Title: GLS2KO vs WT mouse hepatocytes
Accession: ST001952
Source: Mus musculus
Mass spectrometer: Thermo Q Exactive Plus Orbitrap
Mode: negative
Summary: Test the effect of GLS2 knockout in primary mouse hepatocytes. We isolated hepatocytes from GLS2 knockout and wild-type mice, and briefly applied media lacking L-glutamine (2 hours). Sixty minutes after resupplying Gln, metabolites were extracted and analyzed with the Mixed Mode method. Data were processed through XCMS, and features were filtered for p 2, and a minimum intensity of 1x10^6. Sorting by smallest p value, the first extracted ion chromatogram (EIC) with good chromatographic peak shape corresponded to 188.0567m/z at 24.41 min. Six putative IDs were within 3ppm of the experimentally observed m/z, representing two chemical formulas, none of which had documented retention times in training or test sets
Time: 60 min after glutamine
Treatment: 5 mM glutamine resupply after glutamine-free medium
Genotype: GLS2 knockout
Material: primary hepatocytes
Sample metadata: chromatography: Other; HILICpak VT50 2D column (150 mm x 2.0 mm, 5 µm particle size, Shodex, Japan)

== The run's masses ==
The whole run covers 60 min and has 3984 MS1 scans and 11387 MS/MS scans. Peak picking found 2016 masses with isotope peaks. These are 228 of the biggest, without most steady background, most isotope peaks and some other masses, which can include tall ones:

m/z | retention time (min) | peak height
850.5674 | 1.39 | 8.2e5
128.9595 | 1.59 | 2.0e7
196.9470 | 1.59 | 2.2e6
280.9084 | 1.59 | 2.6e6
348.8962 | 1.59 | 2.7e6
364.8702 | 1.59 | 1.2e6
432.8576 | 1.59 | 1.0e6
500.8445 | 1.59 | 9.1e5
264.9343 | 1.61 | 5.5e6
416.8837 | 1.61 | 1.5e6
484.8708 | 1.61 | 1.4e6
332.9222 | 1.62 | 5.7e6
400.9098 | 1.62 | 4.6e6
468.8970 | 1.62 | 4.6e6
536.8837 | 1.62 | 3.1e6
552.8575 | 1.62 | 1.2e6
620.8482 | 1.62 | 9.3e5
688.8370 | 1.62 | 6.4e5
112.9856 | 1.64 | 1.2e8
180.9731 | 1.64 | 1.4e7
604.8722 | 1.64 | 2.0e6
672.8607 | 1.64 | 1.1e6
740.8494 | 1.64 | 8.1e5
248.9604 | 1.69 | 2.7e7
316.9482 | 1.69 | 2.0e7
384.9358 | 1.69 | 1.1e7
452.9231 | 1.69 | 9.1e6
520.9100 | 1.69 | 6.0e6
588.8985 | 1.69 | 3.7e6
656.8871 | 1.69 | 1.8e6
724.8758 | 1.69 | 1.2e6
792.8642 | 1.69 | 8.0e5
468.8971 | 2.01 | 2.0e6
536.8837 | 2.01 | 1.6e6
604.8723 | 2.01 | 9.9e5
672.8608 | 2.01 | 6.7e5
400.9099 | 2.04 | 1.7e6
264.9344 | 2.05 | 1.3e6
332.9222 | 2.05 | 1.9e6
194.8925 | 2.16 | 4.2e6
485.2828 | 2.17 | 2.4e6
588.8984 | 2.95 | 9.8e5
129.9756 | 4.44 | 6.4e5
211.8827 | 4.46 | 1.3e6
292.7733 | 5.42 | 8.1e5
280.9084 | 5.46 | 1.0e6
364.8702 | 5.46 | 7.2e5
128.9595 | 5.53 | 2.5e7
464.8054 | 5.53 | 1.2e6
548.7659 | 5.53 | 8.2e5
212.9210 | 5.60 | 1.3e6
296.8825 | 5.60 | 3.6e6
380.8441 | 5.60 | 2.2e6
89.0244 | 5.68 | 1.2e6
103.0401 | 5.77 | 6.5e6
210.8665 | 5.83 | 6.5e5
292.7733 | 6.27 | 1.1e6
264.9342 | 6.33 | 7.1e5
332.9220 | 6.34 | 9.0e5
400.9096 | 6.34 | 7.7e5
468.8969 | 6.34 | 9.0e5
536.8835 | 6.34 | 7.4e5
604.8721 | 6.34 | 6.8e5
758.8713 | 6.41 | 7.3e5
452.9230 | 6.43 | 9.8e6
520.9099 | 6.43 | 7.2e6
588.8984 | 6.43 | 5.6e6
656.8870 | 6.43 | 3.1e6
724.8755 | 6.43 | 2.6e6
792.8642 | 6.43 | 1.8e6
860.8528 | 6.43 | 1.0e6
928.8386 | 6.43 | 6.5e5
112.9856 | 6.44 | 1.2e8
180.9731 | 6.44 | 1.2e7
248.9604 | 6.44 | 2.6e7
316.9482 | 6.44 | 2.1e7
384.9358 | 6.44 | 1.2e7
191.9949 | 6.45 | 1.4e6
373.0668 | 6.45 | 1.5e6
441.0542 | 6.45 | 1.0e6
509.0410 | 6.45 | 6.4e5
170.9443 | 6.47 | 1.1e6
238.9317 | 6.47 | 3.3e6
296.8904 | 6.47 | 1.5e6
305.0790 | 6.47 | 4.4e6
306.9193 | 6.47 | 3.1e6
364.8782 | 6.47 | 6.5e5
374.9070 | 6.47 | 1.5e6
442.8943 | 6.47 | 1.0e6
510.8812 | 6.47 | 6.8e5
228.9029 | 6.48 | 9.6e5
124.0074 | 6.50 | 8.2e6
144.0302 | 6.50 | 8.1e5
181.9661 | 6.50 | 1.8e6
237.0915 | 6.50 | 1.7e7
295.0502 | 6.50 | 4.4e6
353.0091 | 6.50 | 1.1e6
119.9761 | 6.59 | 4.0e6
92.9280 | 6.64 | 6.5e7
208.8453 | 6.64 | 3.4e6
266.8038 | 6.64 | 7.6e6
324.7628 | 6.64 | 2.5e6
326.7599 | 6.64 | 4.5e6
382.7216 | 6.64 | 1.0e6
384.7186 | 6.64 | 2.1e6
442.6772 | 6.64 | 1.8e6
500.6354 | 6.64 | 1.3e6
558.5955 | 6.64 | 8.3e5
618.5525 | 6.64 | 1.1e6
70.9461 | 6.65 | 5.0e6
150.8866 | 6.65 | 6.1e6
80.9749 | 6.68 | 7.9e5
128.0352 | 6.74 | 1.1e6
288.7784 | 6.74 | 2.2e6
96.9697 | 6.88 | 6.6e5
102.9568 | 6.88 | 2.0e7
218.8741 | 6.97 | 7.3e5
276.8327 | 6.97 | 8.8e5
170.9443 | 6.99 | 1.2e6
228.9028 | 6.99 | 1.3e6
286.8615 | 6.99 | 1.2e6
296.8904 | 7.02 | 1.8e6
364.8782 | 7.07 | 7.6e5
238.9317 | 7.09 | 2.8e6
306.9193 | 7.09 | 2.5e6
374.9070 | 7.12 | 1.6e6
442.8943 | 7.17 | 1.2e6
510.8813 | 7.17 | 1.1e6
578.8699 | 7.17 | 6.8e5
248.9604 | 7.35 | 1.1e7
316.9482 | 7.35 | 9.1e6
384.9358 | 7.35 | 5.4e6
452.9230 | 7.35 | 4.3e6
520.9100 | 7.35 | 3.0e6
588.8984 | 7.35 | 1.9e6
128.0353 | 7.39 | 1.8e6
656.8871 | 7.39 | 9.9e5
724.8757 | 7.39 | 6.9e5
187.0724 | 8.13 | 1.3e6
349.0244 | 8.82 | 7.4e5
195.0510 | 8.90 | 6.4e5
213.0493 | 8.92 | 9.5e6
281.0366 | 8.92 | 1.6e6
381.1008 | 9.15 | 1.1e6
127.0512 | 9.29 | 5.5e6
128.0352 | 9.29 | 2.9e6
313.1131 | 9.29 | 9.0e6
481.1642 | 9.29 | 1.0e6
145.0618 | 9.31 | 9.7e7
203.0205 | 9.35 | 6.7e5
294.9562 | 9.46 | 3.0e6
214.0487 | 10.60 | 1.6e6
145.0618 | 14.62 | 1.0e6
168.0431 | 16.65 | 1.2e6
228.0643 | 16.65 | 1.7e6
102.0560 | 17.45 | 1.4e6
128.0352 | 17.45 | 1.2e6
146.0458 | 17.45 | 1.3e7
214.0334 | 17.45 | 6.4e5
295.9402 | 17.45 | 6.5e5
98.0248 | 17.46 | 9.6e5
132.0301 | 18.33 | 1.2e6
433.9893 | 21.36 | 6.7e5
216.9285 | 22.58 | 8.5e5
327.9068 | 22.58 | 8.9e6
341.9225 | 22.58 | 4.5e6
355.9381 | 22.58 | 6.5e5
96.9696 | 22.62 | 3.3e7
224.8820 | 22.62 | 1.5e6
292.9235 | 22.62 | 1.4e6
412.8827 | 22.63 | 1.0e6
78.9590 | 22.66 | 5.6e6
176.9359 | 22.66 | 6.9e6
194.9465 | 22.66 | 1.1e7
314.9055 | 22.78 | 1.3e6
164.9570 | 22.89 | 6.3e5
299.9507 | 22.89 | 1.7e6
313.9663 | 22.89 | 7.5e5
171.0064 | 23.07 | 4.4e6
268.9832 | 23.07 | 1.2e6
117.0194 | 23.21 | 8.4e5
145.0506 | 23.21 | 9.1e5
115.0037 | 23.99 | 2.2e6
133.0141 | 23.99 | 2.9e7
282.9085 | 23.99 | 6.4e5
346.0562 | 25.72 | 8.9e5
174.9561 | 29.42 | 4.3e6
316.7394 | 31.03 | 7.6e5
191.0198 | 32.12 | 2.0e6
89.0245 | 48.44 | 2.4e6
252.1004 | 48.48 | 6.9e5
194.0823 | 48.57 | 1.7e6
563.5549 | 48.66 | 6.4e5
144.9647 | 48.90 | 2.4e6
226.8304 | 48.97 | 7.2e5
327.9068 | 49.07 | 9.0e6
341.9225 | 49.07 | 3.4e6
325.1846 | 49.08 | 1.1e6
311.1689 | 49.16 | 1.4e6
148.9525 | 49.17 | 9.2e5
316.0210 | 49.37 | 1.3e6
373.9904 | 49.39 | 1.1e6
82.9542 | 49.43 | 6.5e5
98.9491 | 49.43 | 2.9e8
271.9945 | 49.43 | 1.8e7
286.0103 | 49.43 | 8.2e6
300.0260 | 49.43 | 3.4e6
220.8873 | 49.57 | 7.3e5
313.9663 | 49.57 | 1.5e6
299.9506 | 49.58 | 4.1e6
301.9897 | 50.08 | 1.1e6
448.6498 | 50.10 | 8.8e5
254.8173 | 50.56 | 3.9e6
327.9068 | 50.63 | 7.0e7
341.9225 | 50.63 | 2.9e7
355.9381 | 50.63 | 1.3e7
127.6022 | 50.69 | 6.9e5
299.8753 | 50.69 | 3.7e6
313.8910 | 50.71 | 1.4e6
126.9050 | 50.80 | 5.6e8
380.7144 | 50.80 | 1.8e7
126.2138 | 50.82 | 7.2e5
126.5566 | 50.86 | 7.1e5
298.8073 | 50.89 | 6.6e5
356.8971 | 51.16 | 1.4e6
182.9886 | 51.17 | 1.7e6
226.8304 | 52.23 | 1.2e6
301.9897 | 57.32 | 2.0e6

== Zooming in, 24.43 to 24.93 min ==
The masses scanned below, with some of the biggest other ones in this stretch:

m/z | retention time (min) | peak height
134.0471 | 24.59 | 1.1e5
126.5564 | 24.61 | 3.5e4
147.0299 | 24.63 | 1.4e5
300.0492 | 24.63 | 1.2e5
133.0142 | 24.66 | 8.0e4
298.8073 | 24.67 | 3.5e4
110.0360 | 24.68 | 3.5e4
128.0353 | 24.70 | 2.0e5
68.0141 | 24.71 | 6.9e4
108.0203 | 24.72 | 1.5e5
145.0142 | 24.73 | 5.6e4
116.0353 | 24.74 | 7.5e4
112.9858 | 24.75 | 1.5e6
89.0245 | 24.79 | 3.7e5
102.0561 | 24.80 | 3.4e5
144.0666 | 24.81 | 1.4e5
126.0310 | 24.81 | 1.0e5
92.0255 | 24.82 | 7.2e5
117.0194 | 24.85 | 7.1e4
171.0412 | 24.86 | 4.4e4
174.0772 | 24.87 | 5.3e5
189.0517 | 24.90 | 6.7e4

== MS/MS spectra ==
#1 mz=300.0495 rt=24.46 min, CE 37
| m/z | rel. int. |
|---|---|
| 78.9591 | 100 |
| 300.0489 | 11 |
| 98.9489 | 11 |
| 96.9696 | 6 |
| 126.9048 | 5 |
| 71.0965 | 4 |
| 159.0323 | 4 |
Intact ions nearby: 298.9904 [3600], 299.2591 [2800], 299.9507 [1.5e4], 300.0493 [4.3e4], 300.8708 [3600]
C8H15NO9P-; most likely C8H16NO9P as [M-H]-. No structure assigned. Class: Organooxygen compounds.
Structure candidates for C8H16NO9P [M-H]-, most likely first:
CC(=O)NC1C(O)OC(CO)C(O)C1OP(=O)(O)O, p=0.06
N-Acetyl-glucosamine 1-phosphate, CC(=O)NC1C(OP(=O)(O)O)OC(CO)C(O)C1O, p=0.06
something else, p=0.88
Peaks:
78.9591 O3P-
96.9696 H2O4P-
300.0489 C8H15NO9P- (precursor)

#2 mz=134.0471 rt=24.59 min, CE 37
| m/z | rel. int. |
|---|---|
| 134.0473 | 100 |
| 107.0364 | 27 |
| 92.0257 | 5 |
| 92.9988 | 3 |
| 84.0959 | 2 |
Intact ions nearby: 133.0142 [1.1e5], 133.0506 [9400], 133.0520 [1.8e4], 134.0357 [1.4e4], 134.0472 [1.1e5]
C5H4N5-; most likely C5H5N5 as [M-H]-. No structure assigned.
Structure candidates for C5H5N5 [M-H]-, most likely first:
Adenine, Nc1nc[nH]c2ncnc1-2, p=0.21
1H-Pyrazolo[3,4-d]pyrimidin-4-amine, Nc1ncnc2[nH]ncc12, p=0.03
something else, p=0.76
Peaks:
92.0257 C4H2N3- (CH2N2 lost)
107.0364 C4H3N4- (HCN lost)
134.0473 C5H4N5- (precursor)

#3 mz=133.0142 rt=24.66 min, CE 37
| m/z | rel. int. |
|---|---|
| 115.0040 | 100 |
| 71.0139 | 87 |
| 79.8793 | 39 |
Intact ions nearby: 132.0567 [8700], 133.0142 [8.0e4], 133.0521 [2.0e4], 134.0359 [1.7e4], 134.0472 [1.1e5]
The ion is C4H5O5-.
Peaks:
71.0139 C3H3O2- (CH2O3 lost)
115.0040 C4H3O4- (H2O lost)

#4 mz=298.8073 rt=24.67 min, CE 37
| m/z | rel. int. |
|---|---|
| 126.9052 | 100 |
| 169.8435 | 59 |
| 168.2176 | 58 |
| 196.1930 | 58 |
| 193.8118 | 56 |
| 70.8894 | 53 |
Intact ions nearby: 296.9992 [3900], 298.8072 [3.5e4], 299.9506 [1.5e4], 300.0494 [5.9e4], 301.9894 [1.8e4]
Reads as inorganic or metal-containing ion.

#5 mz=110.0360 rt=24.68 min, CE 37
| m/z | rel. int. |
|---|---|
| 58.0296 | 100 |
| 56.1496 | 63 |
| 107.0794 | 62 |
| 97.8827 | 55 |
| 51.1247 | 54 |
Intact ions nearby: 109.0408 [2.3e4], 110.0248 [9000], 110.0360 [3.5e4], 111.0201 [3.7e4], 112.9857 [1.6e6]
The ion is C4H4N3O-. Some main peaks are unassigned, so the spectrum may be mixed.

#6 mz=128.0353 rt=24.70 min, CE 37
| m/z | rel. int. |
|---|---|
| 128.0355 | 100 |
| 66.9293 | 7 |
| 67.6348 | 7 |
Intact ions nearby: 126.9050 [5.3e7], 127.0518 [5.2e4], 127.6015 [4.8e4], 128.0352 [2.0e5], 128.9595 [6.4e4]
Ion formula probably C5H6NO3-. This ion alone may not settle the call.

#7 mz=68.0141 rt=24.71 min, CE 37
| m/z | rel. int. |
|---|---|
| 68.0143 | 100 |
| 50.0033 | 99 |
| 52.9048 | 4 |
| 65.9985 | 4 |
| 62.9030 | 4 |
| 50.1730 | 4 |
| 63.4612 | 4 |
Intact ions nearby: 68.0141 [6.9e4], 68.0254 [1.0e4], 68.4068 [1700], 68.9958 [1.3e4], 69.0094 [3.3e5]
C3H2NO-; most likely C3H3NO as [M-H]-. No structure assigned.
Peaks:
50.0033 C3N- (H2O lost)
68.0143 C3H2NO- (precursor)

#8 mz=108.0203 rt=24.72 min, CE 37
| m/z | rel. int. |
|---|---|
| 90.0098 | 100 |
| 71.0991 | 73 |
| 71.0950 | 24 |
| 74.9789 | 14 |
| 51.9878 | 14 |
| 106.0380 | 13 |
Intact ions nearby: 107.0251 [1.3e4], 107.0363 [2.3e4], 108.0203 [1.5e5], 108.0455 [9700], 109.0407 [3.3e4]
Ion formula probably C4H2N3O-. Some main peaks are unassigned, so the spectrum may be mixed.

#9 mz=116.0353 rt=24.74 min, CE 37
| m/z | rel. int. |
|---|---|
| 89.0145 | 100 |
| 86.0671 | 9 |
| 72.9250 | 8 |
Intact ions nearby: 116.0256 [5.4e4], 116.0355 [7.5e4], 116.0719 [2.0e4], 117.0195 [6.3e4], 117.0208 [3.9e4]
Ion formula probably C4H6NO3-.

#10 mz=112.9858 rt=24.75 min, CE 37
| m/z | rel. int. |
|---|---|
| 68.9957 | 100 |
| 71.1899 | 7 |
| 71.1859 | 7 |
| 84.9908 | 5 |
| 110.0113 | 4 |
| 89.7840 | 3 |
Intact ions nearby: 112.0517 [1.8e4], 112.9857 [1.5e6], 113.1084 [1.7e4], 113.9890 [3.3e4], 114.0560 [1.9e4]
Tentatively Trifluoroacetic acid, O=C(O)C(F)(F)F (C2HF3O2, [M-H]-). Class: Carboxylic acids and derivatives.
Structure candidates for C2HF3O2 [M-H]-, most likely first:
Trifluoroacetic acid, O=C(O)C(F)(F)F, p=0.60
2,2-difluoro-2-hydroxyacetyl fluoride, O=C(F)C(O)(F)F, p=0.12
fluoro 2,2-difluoroacetate, O=C(OF)C(F)F, p=0.03
something else, p=0.25
Peaks:
68.9957 CF3- (CO2 lost)
84.9908 CF3O- (CO lost)

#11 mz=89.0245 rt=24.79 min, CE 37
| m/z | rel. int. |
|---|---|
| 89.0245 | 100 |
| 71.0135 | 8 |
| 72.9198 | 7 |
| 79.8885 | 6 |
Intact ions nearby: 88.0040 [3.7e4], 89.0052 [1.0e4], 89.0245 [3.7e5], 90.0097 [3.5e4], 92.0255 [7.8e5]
C3H5O3-; most likely C3H6O3 as [M-H]-. No structure assigned.

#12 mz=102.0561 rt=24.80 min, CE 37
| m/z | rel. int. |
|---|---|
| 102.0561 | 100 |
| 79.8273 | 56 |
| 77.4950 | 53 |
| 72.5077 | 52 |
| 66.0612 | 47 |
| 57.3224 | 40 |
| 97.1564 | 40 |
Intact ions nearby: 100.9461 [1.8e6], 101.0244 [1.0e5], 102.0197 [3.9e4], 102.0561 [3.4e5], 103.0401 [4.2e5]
Ion formula probably C4H8NO2-. May be an in-source fragment. Some main peaks are unassigned, so the spectrum may be mixed.

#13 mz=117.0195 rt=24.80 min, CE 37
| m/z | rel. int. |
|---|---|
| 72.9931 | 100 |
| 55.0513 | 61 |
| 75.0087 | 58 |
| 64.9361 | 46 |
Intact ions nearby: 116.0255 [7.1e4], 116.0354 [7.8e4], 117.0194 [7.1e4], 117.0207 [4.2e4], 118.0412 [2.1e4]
C4H5O4-; most likely C4H6O4 as [M-H]-. No structure assigned. The spectrum may be mixed.
Structure candidates for C4H6O4 [M-H]-, most likely first:
4-hydroxyoxetane-2-carboxylic acid, O=C(O)C1CC(O)O1, p=0.15
2,2-dihydroxy-3-oxobutanal, CC(=O)C(O)(O)C=O, p=0.07
Erythronolactone, O=C1OCC(O)C1O, p=0.04
2-acetyloxyacetic acid, CC(=O)OCC(=O)O, p=0.03
something else, p=0.71
Peaks:
72.9931 C2HO3- (C2H4O lost)
75.0087 C2H3O3- (C2H2O lost)

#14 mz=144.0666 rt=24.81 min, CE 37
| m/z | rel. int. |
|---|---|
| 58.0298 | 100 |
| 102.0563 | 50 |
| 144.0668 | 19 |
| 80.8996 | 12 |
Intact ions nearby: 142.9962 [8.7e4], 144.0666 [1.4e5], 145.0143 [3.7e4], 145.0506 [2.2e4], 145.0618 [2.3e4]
C6H10NO3-; most likely C6H11NO3 as [M-H]-. No structure assigned.
Structure candidates for C6H11NO3 [M-H]-, most likely first:
4-acetamidobutanoate, CC(=O)NCCCC(=O)O, p=0.41
2-acetamidobutanoic acid, CCC(NC(C)=O)C(=O)O, p=0.20
something else, p=0.39
Peaks:
58.0298 C2H4NO- (C4H6O2 lost)
102.0563 C4H8NO2- (C2H2O lost)
144.0668 C6H10NO3- (precursor)

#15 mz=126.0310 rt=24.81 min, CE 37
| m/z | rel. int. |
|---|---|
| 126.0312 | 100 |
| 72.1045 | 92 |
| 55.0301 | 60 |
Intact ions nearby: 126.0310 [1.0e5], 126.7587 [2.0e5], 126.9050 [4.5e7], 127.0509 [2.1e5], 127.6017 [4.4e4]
Ion formula probably C4H4N3O2-. A better scan would help confirm this.

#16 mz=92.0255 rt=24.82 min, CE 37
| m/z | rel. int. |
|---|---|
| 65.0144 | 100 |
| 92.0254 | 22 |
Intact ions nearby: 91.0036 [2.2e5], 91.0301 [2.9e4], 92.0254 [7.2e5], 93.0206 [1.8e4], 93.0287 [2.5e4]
C4H2N3-; most likely C4H3N3 as [M-H]-. No structure assigned. Class: Organonitrogen compounds.
Structure candidates for C4H3N3 [M-H]-, most likely first:
2-(aminomethylidene)propanedinitrile, N#CC(C#N)=CN, p=0.47
2-aminobut-2-enedinitrile, N#CC=C(N)C#N, p=0.05
1H-pyrazole-4-carbonitrile, N#Cc1cn[nH]c1, p=0.04
something else, p=0.44
Peaks:
65.0144 C3HN2- (HCN lost)
92.0254 C4H2N3- (precursor)

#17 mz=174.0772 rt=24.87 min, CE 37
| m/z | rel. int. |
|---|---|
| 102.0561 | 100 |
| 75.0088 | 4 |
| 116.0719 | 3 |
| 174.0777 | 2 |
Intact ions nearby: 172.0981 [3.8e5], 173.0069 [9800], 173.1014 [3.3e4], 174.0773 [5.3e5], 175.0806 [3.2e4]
C7H12NO4-; most likely C7H13NO4 as [M-H]-. No structure assigned. Class: Carboxylic acids and derivatives.
Peaks:
75.0088 C2H3O3- (C5H9NO lost)
102.0561 C4H8NO2- (C3H4O2 lost)
174.0777 C7H12NO4- (precursor)

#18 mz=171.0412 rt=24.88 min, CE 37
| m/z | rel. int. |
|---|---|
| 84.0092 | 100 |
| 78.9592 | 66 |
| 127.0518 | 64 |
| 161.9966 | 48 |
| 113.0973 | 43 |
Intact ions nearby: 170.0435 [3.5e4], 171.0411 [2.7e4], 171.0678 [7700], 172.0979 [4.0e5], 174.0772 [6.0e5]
The ion is C6H7N2O4-.
Peaks:
84.0092 C3H2NO2- (C3H5NO2 lost)
127.0518 C5H7N2O2- (CO2 lost)

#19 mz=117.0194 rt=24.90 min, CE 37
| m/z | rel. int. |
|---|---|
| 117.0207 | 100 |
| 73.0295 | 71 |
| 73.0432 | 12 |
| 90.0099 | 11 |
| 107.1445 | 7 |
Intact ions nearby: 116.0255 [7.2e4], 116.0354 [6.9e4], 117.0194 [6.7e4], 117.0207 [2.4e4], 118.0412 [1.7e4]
C4H5O4-; most likely C4H6O4 as [M-H]-. No structure assigned.
Structure candidates for C4H6O4 [M-H]-, most likely first:
Succinic acid, O=C(O)CCC(=O)O, p=0.36
CC(O)C(=O)C(=O)O, p=0.06
something else, p=0.58
Peaks:
73.0295 C3H5O2- (CO2 lost)
117.0207 C4H5O4- (precursor)

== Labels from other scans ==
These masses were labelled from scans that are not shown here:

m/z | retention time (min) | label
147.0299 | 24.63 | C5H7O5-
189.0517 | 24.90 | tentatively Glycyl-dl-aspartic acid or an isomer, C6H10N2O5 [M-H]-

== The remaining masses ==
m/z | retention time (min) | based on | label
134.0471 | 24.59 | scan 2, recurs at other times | probably C5H5N5 [M-H]- (perhaps background, or a peak's tail)
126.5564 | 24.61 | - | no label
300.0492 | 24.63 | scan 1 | probably C8H16NO9P [M-H]-
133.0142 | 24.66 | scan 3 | C4H5O5-
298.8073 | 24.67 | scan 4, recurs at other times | probably an inorganic or metal-containing ion (perhaps background, or a peak's tail)
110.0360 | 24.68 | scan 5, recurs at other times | probably C4H4N3O- (the spectrum may be mixed) (perhaps background, or a peak's tail)
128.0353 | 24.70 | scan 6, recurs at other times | tentatively C5H6NO3- (perhaps background, or a peak's tail)
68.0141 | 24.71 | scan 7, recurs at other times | probably C3H3NO [M-H]- (perhaps background, or a peak's tail)
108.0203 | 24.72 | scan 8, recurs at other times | tentatively C4H2N3O- (the spectrum may be mixed) (perhaps background, or a peak's tail)
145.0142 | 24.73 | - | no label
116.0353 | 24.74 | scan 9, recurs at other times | tentatively C4H6NO3- (perhaps background, or a peak's tail)
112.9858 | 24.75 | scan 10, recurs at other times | tentatively Trifluoroacetic acid, C2HF3O2 [M-H]-, usually a lab contaminant (perhaps background, or a peak's tail)
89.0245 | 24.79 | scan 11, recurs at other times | probably C3H6O3 [M-H]- (perhaps background, or a peak's tail)
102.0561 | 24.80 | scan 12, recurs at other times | tentatively C4H8NO2- (the spectrum may be mixed) (perhaps background, or a peak's tail)
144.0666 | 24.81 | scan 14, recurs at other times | probably C6H11NO3 [M-H]- (perhaps background, or a peak's tail)
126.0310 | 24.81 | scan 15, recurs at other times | tentatively C4H4N3O2- (perhaps background, or a peak's tail)
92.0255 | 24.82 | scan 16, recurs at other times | probably C4H3N3 [M-H]- (perhaps background, or a peak's tail)
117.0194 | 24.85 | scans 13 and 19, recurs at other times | probably C4H6O4 [M-H]- (the spectrum may be mixed) (perhaps background, or a peak's tail)
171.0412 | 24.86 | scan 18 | C6H7N2O4-
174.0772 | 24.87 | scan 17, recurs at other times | probably C7H13NO4 [M-H]- (perhaps background, or a peak's tail)